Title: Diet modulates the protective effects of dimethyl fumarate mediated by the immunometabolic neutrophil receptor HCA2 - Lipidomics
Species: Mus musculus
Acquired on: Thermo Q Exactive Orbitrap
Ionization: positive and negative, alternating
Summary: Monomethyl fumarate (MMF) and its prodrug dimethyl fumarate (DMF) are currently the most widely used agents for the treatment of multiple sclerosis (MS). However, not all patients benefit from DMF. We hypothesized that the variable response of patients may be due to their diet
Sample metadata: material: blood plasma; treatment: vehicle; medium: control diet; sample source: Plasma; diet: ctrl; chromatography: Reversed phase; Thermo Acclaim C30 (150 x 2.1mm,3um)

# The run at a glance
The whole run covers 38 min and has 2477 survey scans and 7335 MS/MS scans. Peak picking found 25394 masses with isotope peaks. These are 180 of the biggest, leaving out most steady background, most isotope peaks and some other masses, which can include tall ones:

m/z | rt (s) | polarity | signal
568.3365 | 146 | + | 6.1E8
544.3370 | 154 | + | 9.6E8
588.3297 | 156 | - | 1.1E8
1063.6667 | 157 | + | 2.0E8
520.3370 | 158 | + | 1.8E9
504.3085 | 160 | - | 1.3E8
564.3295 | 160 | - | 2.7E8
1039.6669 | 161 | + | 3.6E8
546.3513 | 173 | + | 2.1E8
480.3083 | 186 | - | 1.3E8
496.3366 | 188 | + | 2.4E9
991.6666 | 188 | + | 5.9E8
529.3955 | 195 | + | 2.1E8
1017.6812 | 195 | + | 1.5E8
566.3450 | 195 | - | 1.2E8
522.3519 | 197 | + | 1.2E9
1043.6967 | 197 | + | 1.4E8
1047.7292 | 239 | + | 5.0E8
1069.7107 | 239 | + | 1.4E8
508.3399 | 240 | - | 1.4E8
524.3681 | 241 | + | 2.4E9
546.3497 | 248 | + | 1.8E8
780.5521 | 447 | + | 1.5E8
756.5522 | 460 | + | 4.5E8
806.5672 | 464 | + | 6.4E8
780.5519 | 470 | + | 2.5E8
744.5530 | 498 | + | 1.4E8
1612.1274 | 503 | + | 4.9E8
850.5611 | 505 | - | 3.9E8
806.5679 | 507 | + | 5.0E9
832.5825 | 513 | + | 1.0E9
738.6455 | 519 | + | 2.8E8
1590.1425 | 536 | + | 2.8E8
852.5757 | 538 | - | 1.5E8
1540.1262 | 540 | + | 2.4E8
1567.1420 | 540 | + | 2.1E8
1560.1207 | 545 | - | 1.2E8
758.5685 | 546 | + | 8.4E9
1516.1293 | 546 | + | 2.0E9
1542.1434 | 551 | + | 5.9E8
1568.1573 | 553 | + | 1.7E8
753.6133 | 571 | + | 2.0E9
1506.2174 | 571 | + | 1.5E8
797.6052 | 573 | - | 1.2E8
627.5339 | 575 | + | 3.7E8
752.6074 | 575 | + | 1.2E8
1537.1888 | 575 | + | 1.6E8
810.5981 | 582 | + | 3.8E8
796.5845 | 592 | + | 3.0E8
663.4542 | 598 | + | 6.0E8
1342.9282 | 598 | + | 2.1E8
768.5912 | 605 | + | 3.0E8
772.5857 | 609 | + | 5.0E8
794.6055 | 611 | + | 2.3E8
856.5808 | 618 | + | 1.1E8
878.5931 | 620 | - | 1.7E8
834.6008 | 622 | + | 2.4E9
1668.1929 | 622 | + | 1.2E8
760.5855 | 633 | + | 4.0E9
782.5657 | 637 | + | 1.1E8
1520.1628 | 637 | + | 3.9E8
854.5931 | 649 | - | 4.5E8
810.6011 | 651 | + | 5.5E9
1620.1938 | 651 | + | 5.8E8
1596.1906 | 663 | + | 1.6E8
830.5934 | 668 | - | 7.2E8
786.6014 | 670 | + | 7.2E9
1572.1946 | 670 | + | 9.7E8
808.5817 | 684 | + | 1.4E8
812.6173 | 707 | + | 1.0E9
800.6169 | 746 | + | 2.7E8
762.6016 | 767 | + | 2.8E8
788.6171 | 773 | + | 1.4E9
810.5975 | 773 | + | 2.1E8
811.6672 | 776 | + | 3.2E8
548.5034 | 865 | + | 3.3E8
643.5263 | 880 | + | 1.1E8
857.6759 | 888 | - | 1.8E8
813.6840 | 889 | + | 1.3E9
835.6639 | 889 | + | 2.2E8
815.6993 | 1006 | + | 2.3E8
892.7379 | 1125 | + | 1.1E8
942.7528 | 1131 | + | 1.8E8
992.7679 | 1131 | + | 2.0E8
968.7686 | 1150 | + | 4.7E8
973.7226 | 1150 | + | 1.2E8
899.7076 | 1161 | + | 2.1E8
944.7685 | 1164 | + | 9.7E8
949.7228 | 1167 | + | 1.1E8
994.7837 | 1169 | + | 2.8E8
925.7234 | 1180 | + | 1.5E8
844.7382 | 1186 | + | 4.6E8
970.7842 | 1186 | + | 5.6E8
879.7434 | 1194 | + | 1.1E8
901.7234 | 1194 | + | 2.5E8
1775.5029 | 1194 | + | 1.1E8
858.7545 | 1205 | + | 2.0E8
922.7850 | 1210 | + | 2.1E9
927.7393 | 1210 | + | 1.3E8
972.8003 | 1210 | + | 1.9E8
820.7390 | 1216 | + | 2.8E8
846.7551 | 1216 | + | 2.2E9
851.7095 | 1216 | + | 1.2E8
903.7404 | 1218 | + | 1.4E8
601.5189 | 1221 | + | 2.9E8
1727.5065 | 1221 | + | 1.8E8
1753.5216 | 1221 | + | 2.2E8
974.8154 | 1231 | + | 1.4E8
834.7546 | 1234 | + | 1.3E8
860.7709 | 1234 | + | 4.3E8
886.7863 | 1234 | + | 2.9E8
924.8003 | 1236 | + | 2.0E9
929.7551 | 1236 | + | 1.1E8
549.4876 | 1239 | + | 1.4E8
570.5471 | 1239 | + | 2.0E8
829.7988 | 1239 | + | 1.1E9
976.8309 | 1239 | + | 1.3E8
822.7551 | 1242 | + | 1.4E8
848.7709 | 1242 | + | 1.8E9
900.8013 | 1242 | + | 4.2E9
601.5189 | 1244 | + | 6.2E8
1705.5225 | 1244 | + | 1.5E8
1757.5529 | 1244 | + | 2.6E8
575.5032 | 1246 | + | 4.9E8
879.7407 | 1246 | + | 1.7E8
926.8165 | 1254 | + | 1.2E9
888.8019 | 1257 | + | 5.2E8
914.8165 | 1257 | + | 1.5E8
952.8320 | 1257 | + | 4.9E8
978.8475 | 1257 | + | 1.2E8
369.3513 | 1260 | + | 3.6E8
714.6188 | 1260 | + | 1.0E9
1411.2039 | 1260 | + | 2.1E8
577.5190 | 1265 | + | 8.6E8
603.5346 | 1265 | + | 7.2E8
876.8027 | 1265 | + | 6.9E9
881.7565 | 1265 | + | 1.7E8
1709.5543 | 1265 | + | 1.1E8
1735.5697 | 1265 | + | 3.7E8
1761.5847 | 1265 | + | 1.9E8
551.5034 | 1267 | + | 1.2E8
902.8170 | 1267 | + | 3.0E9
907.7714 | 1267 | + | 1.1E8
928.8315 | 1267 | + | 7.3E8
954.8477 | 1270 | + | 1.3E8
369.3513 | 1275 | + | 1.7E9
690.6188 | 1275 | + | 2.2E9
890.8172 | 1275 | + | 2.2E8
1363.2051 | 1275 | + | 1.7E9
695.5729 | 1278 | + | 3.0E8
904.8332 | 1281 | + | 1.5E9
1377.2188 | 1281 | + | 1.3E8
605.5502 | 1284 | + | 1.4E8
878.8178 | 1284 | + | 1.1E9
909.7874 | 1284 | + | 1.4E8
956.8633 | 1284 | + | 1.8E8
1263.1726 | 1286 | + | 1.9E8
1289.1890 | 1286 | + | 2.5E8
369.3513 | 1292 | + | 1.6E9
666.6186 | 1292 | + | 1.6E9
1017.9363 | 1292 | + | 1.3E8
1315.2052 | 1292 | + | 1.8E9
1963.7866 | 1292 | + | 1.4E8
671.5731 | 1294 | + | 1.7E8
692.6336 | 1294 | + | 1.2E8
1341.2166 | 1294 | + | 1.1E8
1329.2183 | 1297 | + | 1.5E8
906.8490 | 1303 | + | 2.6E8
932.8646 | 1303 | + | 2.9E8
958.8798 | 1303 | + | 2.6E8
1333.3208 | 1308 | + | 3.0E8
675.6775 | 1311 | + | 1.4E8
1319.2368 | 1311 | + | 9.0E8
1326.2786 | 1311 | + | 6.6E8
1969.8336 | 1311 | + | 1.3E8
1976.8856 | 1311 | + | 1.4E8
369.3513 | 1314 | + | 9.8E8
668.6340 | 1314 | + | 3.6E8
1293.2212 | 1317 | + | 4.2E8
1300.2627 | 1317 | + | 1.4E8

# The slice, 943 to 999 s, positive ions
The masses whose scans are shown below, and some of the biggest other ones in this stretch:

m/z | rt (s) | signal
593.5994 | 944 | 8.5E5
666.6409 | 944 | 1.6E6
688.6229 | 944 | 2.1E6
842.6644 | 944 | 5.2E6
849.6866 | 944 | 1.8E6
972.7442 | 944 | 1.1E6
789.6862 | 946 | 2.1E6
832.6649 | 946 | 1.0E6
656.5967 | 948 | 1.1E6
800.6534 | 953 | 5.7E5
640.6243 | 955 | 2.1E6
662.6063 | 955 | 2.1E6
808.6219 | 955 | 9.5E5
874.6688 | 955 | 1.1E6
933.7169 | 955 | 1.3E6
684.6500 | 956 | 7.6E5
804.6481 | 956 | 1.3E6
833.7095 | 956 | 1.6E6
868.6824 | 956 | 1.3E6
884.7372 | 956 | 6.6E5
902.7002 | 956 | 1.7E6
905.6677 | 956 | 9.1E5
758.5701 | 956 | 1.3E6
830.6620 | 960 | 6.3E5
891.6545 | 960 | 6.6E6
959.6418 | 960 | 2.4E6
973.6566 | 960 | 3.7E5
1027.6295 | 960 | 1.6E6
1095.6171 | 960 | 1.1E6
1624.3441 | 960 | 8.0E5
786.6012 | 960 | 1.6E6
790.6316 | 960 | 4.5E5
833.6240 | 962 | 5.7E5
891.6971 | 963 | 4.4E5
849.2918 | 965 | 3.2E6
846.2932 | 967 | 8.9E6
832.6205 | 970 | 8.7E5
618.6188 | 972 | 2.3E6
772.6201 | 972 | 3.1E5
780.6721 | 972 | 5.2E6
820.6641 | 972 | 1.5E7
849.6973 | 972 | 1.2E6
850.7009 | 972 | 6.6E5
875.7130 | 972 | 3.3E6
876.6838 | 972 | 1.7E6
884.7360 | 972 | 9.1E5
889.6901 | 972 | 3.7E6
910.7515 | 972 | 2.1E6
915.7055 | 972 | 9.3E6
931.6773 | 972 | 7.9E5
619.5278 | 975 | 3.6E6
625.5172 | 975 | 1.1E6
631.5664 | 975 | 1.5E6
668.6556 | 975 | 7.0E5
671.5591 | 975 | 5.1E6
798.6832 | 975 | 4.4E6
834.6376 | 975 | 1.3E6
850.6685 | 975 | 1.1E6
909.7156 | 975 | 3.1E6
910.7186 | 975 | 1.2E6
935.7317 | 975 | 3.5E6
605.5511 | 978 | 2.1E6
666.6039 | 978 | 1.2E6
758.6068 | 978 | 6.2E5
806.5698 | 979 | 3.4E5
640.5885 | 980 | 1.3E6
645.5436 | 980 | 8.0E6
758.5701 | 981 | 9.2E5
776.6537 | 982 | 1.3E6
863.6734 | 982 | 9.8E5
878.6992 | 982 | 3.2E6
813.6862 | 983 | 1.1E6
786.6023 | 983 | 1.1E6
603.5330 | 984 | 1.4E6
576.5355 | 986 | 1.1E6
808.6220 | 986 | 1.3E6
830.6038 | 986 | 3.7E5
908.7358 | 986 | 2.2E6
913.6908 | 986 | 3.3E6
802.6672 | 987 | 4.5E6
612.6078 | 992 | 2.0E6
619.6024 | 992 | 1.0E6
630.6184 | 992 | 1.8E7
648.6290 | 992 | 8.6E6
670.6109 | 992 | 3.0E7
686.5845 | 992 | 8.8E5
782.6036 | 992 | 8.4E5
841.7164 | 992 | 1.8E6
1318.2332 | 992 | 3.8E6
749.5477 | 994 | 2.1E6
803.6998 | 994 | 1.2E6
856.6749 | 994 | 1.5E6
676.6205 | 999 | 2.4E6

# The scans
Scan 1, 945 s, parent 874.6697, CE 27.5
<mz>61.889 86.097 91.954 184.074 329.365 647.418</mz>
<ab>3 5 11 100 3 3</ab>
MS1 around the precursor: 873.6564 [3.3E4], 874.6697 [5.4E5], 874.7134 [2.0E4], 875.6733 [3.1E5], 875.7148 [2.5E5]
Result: ether phosphatidylcholine; PC O-44:7; C52H92NO7P; [M+H]+.
Peaks: 86.097 C5H12N+; 184.074 C5H15NO4P+

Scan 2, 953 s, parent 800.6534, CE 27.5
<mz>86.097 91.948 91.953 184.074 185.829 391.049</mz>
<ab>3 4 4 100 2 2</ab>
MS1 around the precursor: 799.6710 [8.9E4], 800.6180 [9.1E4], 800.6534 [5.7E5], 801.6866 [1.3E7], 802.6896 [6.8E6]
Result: Level 3: PC O-38:2 | C46H90NO7P | [M+H]+. Sum composition; the individual chains are not resolved.
Peaks: 184.074 C5H15NO4P+

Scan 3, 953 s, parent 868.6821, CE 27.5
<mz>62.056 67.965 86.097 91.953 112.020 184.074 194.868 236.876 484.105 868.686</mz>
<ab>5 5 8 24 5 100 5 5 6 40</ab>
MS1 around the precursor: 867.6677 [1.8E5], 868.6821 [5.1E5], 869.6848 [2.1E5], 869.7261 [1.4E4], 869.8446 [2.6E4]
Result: Level 3: PC 42:3 | C50H94NO8P | [M+H]+.
Peaks: 86.097 C5H12N+; 184.074 C5H15NO4P+; 868.686 C50H95NO8P+ (precursor)

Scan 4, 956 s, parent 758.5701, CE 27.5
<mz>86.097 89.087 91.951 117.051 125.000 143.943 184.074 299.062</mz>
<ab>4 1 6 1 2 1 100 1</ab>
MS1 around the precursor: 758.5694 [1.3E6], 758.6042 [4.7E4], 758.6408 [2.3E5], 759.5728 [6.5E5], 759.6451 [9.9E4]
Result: PC 34:2, C42H80NO8P, [M+H]+; phosphatidylcholine by its class-specific fragments.
Peaks: 184.074 C5H15NO4P+

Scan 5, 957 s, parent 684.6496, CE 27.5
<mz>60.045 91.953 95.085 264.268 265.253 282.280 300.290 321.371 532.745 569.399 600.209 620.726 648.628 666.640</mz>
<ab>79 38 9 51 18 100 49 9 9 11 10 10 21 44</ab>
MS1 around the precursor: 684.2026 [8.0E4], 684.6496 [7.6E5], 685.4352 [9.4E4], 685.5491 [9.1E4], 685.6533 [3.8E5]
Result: Likely formula C42H85NO5 ([M+H]+, ion C42H86NO5+).
Peaks: 60.045 C2H6NO+; 95.085 C7H11+; 264.268 C18H34N+; 265.253 C18H33O+; 282.280 C18H36NO+; 300.290 C18H38NO2+; 648.628 C42H82NO3+; 666.640 C42H84NO4+

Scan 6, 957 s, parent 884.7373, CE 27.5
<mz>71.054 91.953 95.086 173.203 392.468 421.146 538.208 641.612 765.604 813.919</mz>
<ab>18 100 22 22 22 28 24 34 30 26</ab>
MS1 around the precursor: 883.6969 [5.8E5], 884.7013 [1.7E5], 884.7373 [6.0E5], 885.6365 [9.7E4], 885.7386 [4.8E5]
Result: Low-mass fragments fit 173.203 C10H25N2+, 95.086 C7H11+.

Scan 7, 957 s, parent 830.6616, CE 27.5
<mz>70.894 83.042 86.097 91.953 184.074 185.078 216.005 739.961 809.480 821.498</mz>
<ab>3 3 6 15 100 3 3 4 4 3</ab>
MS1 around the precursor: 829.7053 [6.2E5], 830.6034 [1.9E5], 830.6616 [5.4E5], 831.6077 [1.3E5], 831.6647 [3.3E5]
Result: Level 3: PC 39:1 | C47H92NO8P | [M+H]+. Only the total of carbons and double bonds is known.
Peaks: 86.097 C5H12N+; 184.074 C5H15NO4P+

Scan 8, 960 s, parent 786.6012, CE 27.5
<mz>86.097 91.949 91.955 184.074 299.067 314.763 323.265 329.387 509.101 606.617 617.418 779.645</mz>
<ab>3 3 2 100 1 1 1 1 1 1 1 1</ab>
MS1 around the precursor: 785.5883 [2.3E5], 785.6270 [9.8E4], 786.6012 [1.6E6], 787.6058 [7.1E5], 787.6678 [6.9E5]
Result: phosphatidylcholine; PC 36:2; C44H84NO8P; [M+H]+.
Peaks: 184.074 C5H15NO4P+

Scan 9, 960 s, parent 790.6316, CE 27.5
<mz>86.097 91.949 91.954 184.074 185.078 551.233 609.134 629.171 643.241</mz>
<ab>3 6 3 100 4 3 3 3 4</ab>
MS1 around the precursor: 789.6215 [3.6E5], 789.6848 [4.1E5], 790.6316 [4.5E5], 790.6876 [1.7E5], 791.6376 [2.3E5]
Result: [M+H]+ of PC 36:0, C44H88NO8P (rule-based lipid annotation). Sum composition; the individual chains are not resolved.
Peaks: 184.074 C5H15NO4P+

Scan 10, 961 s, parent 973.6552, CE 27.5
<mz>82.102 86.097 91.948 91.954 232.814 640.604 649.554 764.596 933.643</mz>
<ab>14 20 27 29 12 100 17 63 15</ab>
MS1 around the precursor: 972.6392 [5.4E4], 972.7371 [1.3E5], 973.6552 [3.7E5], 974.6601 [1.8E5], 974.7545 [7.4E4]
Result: Neutral losses: C12H20O10 to 649.554. Low-mass fragments fit 86.097 C5H12N+. Commonly read as 86.097 (leucine or isoleucine immonium), though other structures fit.

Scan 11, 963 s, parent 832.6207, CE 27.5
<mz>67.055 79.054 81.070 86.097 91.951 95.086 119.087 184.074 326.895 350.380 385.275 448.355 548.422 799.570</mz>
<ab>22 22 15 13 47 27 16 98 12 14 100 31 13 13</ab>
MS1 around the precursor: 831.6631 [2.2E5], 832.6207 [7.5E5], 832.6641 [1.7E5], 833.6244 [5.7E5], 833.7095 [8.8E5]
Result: Composition C49H87NO7P+; not identified further.
Peaks: 67.055 C5H7+; 79.054 C6H7+; 81.070 C6H9+; 86.097 C5H12N+; 95.086 C7H11+; 119.087 C9H11+; 184.074 C5H15NO4P+; 350.380 C24H48N+; 448.355 C24H51NO4P+

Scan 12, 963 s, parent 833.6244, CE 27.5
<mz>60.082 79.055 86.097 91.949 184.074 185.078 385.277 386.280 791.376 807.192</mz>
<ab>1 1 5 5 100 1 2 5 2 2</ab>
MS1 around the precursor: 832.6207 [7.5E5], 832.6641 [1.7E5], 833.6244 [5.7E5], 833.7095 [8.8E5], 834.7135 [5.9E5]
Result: Composition C49H87NO7P+; not identified further. Class: Glycerophospholipids. What was isolated is the M+1 isotope of that ion. The spectrum may be mixed.

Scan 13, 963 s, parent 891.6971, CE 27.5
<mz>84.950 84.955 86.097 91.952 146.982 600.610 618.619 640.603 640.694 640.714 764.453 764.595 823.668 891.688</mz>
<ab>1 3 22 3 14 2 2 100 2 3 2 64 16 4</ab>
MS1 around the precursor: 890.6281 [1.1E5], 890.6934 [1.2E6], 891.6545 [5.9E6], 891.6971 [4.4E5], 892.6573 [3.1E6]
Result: Ion formula probably C52H96N2O7P+. This ion alone may not settle the call. The spectrum may be mixed.
Peaks: 86.097 C5H12N+; 640.603 C43H78NO2+; 764.595 C45H83NO6P+; 823.668 C48H92N2O6P+; 891.688 C52H96N2O7P+ (precursor)

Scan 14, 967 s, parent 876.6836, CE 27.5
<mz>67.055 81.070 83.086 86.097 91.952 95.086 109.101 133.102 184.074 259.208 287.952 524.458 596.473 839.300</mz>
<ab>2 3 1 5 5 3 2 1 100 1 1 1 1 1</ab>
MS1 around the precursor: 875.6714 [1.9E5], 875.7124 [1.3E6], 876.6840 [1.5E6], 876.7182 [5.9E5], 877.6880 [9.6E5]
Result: Level 3: PC O-44:6 | C52H94NO7P | [M+H]+.
Peaks: 86.097 C5H12N+; 184.074 C5H15NO4P+

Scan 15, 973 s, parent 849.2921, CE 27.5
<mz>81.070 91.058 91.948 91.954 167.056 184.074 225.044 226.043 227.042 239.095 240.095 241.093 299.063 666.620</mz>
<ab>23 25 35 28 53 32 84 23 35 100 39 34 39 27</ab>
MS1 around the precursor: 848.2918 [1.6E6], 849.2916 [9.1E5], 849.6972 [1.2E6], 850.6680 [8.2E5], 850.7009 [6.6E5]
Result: Low-mass fragments fit 81.070 C6H9+. The spectrum may be mixed.

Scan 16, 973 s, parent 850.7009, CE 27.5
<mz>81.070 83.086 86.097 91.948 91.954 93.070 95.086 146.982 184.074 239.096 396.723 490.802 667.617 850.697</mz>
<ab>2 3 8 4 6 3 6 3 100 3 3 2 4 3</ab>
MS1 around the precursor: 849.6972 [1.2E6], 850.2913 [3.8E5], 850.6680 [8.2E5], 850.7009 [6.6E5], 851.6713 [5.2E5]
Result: Low-mass fragments fit 95.086 C7H11+, 86.097 C5H12N+. The spectrum may be mixed.

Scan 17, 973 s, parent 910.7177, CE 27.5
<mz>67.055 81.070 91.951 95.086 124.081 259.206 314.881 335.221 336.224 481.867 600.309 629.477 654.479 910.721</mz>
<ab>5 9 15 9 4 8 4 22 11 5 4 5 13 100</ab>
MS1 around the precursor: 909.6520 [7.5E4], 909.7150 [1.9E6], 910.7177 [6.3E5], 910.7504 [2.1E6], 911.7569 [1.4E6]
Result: Low-mass fragments fit 95.086 C7H11+, 81.070 C6H9+, 67.055 C5H7+. The spectrum may be mixed.

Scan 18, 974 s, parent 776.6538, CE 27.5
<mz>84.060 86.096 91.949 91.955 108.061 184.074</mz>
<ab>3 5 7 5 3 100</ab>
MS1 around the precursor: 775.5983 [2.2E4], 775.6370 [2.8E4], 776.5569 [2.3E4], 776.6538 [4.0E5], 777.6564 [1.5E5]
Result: ether phosphatidylcholine; PC O-36:0; C44H90NO7P; [M+H]+.
Peaks: 86.096 C5H12N+; 184.074 C5H15NO4P+

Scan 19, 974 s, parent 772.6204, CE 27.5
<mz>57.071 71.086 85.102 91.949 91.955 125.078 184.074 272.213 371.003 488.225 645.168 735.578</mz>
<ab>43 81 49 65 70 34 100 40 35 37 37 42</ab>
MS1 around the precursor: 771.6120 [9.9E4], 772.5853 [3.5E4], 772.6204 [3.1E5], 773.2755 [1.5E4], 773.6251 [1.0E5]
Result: [M+H]+ of PC O-36:2, C44H86NO7P (rule-based lipid annotation).
Peaks: 57.071 C4H9+; 71.086 C5H11+; 85.102 C6H13+; 184.074 C5H15NO4P+

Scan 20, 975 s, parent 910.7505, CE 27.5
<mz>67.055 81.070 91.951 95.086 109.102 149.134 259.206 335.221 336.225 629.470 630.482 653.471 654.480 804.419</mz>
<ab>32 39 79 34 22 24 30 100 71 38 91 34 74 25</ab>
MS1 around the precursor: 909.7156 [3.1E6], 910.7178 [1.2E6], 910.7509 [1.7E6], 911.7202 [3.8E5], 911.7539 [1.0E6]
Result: Low-mass fragments fit 149.134 C11H17+, 109.102 C8H13+, 95.086 C7H11+, 81.070 C6H9+, 67.055 C5H7+.

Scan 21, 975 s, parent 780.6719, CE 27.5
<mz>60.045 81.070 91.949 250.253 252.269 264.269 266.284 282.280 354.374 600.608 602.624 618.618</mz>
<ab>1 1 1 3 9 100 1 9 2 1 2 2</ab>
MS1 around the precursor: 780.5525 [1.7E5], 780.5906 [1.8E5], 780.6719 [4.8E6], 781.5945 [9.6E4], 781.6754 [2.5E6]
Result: Likely formula C47H91NO8 ([M+H-H2O]+, ion C47H90NO7+). Class: Sphingolipids.
Peaks: 252.269 C17H34N+; 264.269 C18H34N+; 282.280 C18H36NO+

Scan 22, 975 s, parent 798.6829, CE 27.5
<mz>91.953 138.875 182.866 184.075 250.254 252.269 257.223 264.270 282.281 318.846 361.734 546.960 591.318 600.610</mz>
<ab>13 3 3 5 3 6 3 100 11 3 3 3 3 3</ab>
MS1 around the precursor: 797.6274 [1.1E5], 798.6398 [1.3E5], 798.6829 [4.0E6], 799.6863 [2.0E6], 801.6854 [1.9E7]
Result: The fragments point to hexosylceramide: HexCer 18:1;O2/23:0, C47H91NO8, [M+H]+.
Peaks: 252.269 C17H34N+; 264.270 C18H34N+; 282.281 C18H36NO+

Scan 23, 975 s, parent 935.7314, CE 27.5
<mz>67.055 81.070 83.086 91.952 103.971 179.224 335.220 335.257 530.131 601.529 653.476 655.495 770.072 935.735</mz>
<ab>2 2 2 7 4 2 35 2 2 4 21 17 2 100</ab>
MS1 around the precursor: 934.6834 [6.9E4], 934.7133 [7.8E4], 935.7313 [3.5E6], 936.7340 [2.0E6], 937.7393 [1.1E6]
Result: Ion formula probably C57H100NaO8+. The call may need more than this one scan.
Peaks: 67.055 C5H7+; 81.070 C6H9+; 83.086 C6H11+; 935.735 C57H100NaO8+ (precursor)

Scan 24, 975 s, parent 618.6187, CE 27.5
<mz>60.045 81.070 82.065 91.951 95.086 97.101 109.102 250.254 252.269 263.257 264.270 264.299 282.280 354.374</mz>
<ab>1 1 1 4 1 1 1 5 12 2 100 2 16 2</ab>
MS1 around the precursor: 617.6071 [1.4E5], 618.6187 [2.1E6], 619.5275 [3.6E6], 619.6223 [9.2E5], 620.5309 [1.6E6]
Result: [M+H-H2O]+ of Cer 18:1;O2/23:0, C41H81NO3 (rule-based lipid annotation). Double-bond positions are not determined.
Peaks: 250.254 C17H32N+; 252.269 C17H34N+; 264.270 C18H34N+; 282.280 C18H36NO+

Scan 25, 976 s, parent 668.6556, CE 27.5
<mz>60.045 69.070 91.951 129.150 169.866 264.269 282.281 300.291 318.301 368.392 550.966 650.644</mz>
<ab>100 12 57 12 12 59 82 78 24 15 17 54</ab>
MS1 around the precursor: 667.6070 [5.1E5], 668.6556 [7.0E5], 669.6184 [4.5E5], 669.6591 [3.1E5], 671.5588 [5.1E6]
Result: Likely formula C42H85NO4 ([M+H]+, ion C42H86NO4+). Class: Sphingolipids.
Peaks: 60.045 C2H6NO+; 69.070 C5H9+; 264.269 C18H34N+; 282.281 C18H36NO+; 300.291 C18H38NO2+; 318.301 C18H40NO3+; 368.392 C24H50NO+; 650.644 C42H84NO3+

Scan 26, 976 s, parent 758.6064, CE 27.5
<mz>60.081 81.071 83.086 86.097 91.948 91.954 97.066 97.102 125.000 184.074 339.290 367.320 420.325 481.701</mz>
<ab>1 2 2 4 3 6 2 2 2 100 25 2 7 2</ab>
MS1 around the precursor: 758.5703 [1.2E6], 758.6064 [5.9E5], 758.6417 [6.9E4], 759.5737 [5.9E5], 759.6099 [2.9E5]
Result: Composition C43H85NO7P+; not identified further. Class: Glycerophospholipids.
Peaks: 184.074 C5H15NO4P+; 339.290 C21H39O3+; 420.325 C22H47NO4P+

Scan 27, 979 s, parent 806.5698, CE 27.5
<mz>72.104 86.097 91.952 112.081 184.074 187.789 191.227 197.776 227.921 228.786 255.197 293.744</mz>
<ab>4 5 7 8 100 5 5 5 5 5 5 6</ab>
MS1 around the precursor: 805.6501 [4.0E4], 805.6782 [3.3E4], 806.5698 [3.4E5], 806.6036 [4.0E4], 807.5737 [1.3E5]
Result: PC 38:6, C46H80NO8P, [M+H]+; phosphatidylcholine by its class-specific fragments.
Peaks: 86.097 C5H12N+; 184.074 C5H15NO4P+; 255.197 C15H27O3+

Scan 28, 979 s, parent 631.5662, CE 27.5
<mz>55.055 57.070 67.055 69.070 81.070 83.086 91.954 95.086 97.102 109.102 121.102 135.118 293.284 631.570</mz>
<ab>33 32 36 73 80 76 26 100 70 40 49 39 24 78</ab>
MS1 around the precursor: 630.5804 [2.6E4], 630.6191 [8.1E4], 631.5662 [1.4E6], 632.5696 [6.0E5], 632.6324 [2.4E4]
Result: Ion formula probably C41H75O4+.
Peaks: 55.055 C4H7+; 57.070 C4H9+; 67.055 C5H7+; 69.070 C5H9+; 81.070 C6H9+; 83.086 C6H11+; 95.086 C7H11+; 97.102 C7H13+; 109.102 C8H13+; 121.102 C9H13+; 135.118 C10H15+; 293.284 C20H37O+; 631.570 C41H75O4+ (precursor)

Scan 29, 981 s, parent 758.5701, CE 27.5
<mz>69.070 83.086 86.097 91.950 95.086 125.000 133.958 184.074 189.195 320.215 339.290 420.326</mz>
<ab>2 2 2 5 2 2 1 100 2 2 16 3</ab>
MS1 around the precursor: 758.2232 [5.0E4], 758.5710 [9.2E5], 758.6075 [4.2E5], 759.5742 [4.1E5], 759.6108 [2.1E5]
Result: [M+H]+ of PC 34:2, C42H80NO8P (rule-based lipid annotation).
Peaks: 184.074 C5H15NO4P+; 339.290 C21H39O3+

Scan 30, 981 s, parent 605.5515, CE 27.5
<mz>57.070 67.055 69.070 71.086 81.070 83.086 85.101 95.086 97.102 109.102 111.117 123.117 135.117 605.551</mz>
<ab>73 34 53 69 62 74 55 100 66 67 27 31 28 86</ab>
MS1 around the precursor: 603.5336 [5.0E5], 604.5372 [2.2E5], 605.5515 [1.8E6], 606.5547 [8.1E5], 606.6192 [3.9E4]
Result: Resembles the [M+H-H2O]+ spectrum of DG 34:1 (m/z 577.5190); the precursor differs by +C2H4. Ion formula C39H73O4+. Reads as C2H4 more (chain two carbons longer, or two methyls). The scaffold is a hypothesis.
Peaks: 57.070 C4H9+; 67.055 C5H7+; 69.070 C5H9+; 71.086 C5H11+; 81.070 C6H9+; 83.086 C6H11+; 85.101 C6H13+; 95.086 C7H11+; 97.102 C7H13+; 109.102 C8H13+; 111.117 C8H15+; 123.117 C9H15+; 135.117 C10H15+; 605.551 C39H73O4+ (precursor)

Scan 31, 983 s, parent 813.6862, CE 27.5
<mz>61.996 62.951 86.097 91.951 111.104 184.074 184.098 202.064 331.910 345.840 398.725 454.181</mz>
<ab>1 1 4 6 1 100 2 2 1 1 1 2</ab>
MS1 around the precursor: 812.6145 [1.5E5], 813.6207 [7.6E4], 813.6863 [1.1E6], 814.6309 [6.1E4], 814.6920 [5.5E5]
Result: Level 3: SM 42:2;O2 | C47H93N2O6P | [M+H]+.
Peaks: 184.074 C5H15NO4P+

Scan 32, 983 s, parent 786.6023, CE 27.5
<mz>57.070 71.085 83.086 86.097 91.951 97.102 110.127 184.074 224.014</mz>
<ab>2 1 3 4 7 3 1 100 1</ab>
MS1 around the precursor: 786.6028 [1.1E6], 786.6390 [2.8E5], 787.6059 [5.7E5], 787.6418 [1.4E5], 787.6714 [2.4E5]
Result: phosphatidylcholine; PC 36:2; C44H84NO8P; [M+H]+.
Peaks: 184.074 C5H15NO4P+

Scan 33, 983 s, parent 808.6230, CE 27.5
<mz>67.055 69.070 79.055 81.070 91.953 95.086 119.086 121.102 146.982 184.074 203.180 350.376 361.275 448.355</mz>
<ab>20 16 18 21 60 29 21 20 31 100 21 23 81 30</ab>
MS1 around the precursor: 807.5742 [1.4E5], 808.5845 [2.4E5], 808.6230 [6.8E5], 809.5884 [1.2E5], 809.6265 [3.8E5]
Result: [M+H]+ of PE O-42:5, C47H86NO7P.
Peaks: 67.055 C5H7+; 69.070 C5H9+; 79.055 C6H7+; 81.070 C6H9+; 95.086 C7H11+; 119.086 C9H11+; 121.102 C9H13+; 184.074 C5H15NO4P+; 203.180 C15H23+; 361.275 C23H37O3+; 448.355 C24H51NO4P+

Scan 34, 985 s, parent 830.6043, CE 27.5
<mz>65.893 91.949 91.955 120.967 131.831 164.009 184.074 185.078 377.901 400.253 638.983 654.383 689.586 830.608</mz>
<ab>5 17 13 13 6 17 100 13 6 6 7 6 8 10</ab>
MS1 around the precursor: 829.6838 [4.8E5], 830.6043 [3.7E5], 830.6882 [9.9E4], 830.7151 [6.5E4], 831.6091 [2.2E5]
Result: Comes out with scan 33, and the two masses fit one molecule, C47H86NO7P, as [M+H]+ there and [M+Na]+ here. The ion is then C47H86NNaO7P+.
Peaks: 164.009 C2H8NNaO4P+; 689.586 C45H78NaO3+; 830.608 C47H86NNaO7P+ (precursor)

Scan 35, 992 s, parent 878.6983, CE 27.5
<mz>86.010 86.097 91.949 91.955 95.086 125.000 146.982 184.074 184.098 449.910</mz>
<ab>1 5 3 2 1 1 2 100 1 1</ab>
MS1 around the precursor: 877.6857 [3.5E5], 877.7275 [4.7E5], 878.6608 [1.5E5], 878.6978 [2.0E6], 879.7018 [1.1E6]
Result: [M+H]+ of PC O-44:5, C52H96NO7P.
Peaks: 86.097 C5H12N+; 184.074 C5H15NO4P+

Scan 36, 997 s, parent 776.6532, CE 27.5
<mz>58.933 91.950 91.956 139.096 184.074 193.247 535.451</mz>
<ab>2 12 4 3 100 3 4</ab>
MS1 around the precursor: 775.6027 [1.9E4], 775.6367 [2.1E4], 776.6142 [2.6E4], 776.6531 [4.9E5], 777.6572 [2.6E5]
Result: Lipid: PC O-36:0 (C44H90NO7P, [M+H]+). Only the total of carbons and double bonds is known.
Peaks: 184.074 C5H15NO4P+

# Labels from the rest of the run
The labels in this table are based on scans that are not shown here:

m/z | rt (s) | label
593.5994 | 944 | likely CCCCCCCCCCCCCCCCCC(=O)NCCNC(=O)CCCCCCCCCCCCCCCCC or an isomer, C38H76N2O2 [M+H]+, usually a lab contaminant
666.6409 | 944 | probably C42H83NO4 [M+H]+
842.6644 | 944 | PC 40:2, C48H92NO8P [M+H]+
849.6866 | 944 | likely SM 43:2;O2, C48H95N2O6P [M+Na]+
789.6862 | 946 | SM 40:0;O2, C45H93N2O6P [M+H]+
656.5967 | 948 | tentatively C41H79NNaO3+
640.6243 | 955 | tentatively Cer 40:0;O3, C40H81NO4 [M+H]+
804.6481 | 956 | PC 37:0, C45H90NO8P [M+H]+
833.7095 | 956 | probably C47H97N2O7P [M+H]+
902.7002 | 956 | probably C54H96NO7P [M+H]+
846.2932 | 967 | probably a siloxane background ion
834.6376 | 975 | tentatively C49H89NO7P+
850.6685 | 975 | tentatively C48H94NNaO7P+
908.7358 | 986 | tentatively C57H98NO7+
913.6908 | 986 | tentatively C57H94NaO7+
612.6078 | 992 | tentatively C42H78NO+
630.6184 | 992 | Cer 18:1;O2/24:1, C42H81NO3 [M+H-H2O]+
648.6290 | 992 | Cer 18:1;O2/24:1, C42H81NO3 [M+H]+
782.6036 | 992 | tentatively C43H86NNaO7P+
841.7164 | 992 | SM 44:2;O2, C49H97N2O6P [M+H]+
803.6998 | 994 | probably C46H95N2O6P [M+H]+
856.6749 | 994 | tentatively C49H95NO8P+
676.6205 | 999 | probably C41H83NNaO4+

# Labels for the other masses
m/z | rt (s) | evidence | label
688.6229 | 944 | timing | probably [M+Na]+ of the molecule that gives 666.6409 (C42H83NO4)
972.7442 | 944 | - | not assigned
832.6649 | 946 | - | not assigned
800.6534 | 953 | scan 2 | PC O-38:2, C46H90NO7P [M+H]+
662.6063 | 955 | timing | probably [M+Na]+ of the molecule that gives 640.6243 (tentatively Cer 40:0;O3)
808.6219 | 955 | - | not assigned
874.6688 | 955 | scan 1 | PC O-44:7, C52H92NO7P [M+H]+
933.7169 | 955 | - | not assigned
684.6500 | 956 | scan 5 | probably C42H85NO5 [M+H]+
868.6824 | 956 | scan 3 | PC 42:3, C50H94NO8P [M+H]+
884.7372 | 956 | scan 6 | not assigned
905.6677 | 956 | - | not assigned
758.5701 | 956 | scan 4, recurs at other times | PC 34:2, C42H80NO8P [M+H]+ (perhaps background, or a peak's tail)
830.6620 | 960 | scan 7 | PC 39:1, C47H92NO8P [M+H]+
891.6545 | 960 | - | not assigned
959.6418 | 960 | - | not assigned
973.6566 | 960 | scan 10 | not assigned
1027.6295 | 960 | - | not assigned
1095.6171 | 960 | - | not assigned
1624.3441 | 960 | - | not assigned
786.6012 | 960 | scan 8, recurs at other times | PC 36:2, C44H84NO8P [M+H]+ (perhaps background, or a peak's tail)
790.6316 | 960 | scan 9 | PC 36:0, C44H88NO8P [M+H]+
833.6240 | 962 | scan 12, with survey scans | probably an isotope peak of 832.6205
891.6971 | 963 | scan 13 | tentatively C52H96N2O7P+ (the spectrum may be mixed)
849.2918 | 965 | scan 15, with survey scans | probably an isotope peak of 846.2932
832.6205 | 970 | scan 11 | C49H87NO7P+
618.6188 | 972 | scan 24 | Cer 18:1;O2/23:0, C41H81NO3 [M+H-H2O]+
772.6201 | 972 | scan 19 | PC O-36:2, C44H86NO7P [M+H]+
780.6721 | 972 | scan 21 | probably C47H91NO8 [M+H-H2O]+
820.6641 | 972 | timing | probably [M+Na]+ of the molecule that gives 798.6832 (HexCer 18:1;O2/23:0)
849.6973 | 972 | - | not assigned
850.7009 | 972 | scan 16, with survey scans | probably an isotope peak of 849.6973
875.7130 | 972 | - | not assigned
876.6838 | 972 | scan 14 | PC O-44:6, C52H94NO7P [M+H]+
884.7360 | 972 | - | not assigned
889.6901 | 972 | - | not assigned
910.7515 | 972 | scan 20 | not assigned
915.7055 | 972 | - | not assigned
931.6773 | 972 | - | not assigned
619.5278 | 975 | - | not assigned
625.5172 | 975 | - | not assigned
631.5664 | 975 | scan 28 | tentatively C41H75O4+
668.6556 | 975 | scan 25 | probably C42H85NO4 [M+H]+
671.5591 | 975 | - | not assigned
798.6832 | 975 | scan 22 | HexCer 18:1;O2/23:0, C47H91NO8 [M+H]+
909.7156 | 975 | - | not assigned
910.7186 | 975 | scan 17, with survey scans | probably an isotope peak of 909.7156
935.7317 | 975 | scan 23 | tentatively C57H100NaO8+
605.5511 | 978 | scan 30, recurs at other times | C39H73O4+ (perhaps background, or a peak's tail)
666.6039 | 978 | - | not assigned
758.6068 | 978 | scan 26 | C43H85NO7P+
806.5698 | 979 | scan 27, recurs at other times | PC 38:6, C46H80NO8P [M+H]+ (perhaps background, or a peak's tail)
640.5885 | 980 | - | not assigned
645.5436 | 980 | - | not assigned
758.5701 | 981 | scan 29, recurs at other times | PC 34:2, C42H80NO8P [M+H]+ (perhaps background, or a peak's tail)
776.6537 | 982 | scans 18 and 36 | PC O-36:0, C44H90NO7P [M+H]+
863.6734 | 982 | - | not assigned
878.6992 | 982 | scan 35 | PC O-44:5, C52H96NO7P [M+H]+
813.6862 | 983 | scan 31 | SM 42:2;O2, C47H93N2O6P [M+H]+
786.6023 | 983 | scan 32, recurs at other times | PC 36:2, C44H84NO8P [M+H]+ (perhaps background, or a peak's tail)
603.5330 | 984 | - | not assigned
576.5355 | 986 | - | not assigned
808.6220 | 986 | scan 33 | PE O-42:5, C47H86NO7P [M+H]+
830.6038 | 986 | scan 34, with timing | probably [M+Na]+ of the molecule that gives 808.6220 (PE O-42:5)
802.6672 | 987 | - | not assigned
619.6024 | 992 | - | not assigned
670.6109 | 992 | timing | probably [M+Na]+ of the molecule that gives 648.6290 (Cer 18:1;O2/24:1)
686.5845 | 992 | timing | probably [M+K]+ of the molecule that gives 648.6290 (Cer 18:1;O2/24:1)
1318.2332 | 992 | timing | probably [2M+Na]+ of the molecule that gives 648.6290 (Cer 18:1;O2/24:1)
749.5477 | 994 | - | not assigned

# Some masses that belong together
- At 944 s, 2 masses probably come from one molecule, C42H83NO4: 666.6409 [M+H]+ and 688.6229 [M+Na]+.
- At 955 s, 2 masses probably come from one molecule, tentatively Cer 40:0;O3 (C40H81NO4): 640.6243 [M+H]+ and 662.6063 [M+Na]+.
- At 975 s, 2 masses probably come from one molecule, HexCer 18:1;O2/23:0 (C47H91NO8): 798.6832 [M+H]+ and 820.6641 [M+Na]+.
- At 986 s, 2 masses probably come from one molecule, PE O-42:5 (C47H86NO7P): 808.6220 [M+H]+ and 830.6038 [M+Na]+.
- At 992 s, 4 masses probably come from one molecule, Cer 18:1;O2/24:1 (C42H81NO3): 648.6290 [M+H]+, 670.6109 [M+Na]+, 686.5845 [M+K]+ and 1318.2332 [2M+Na]+.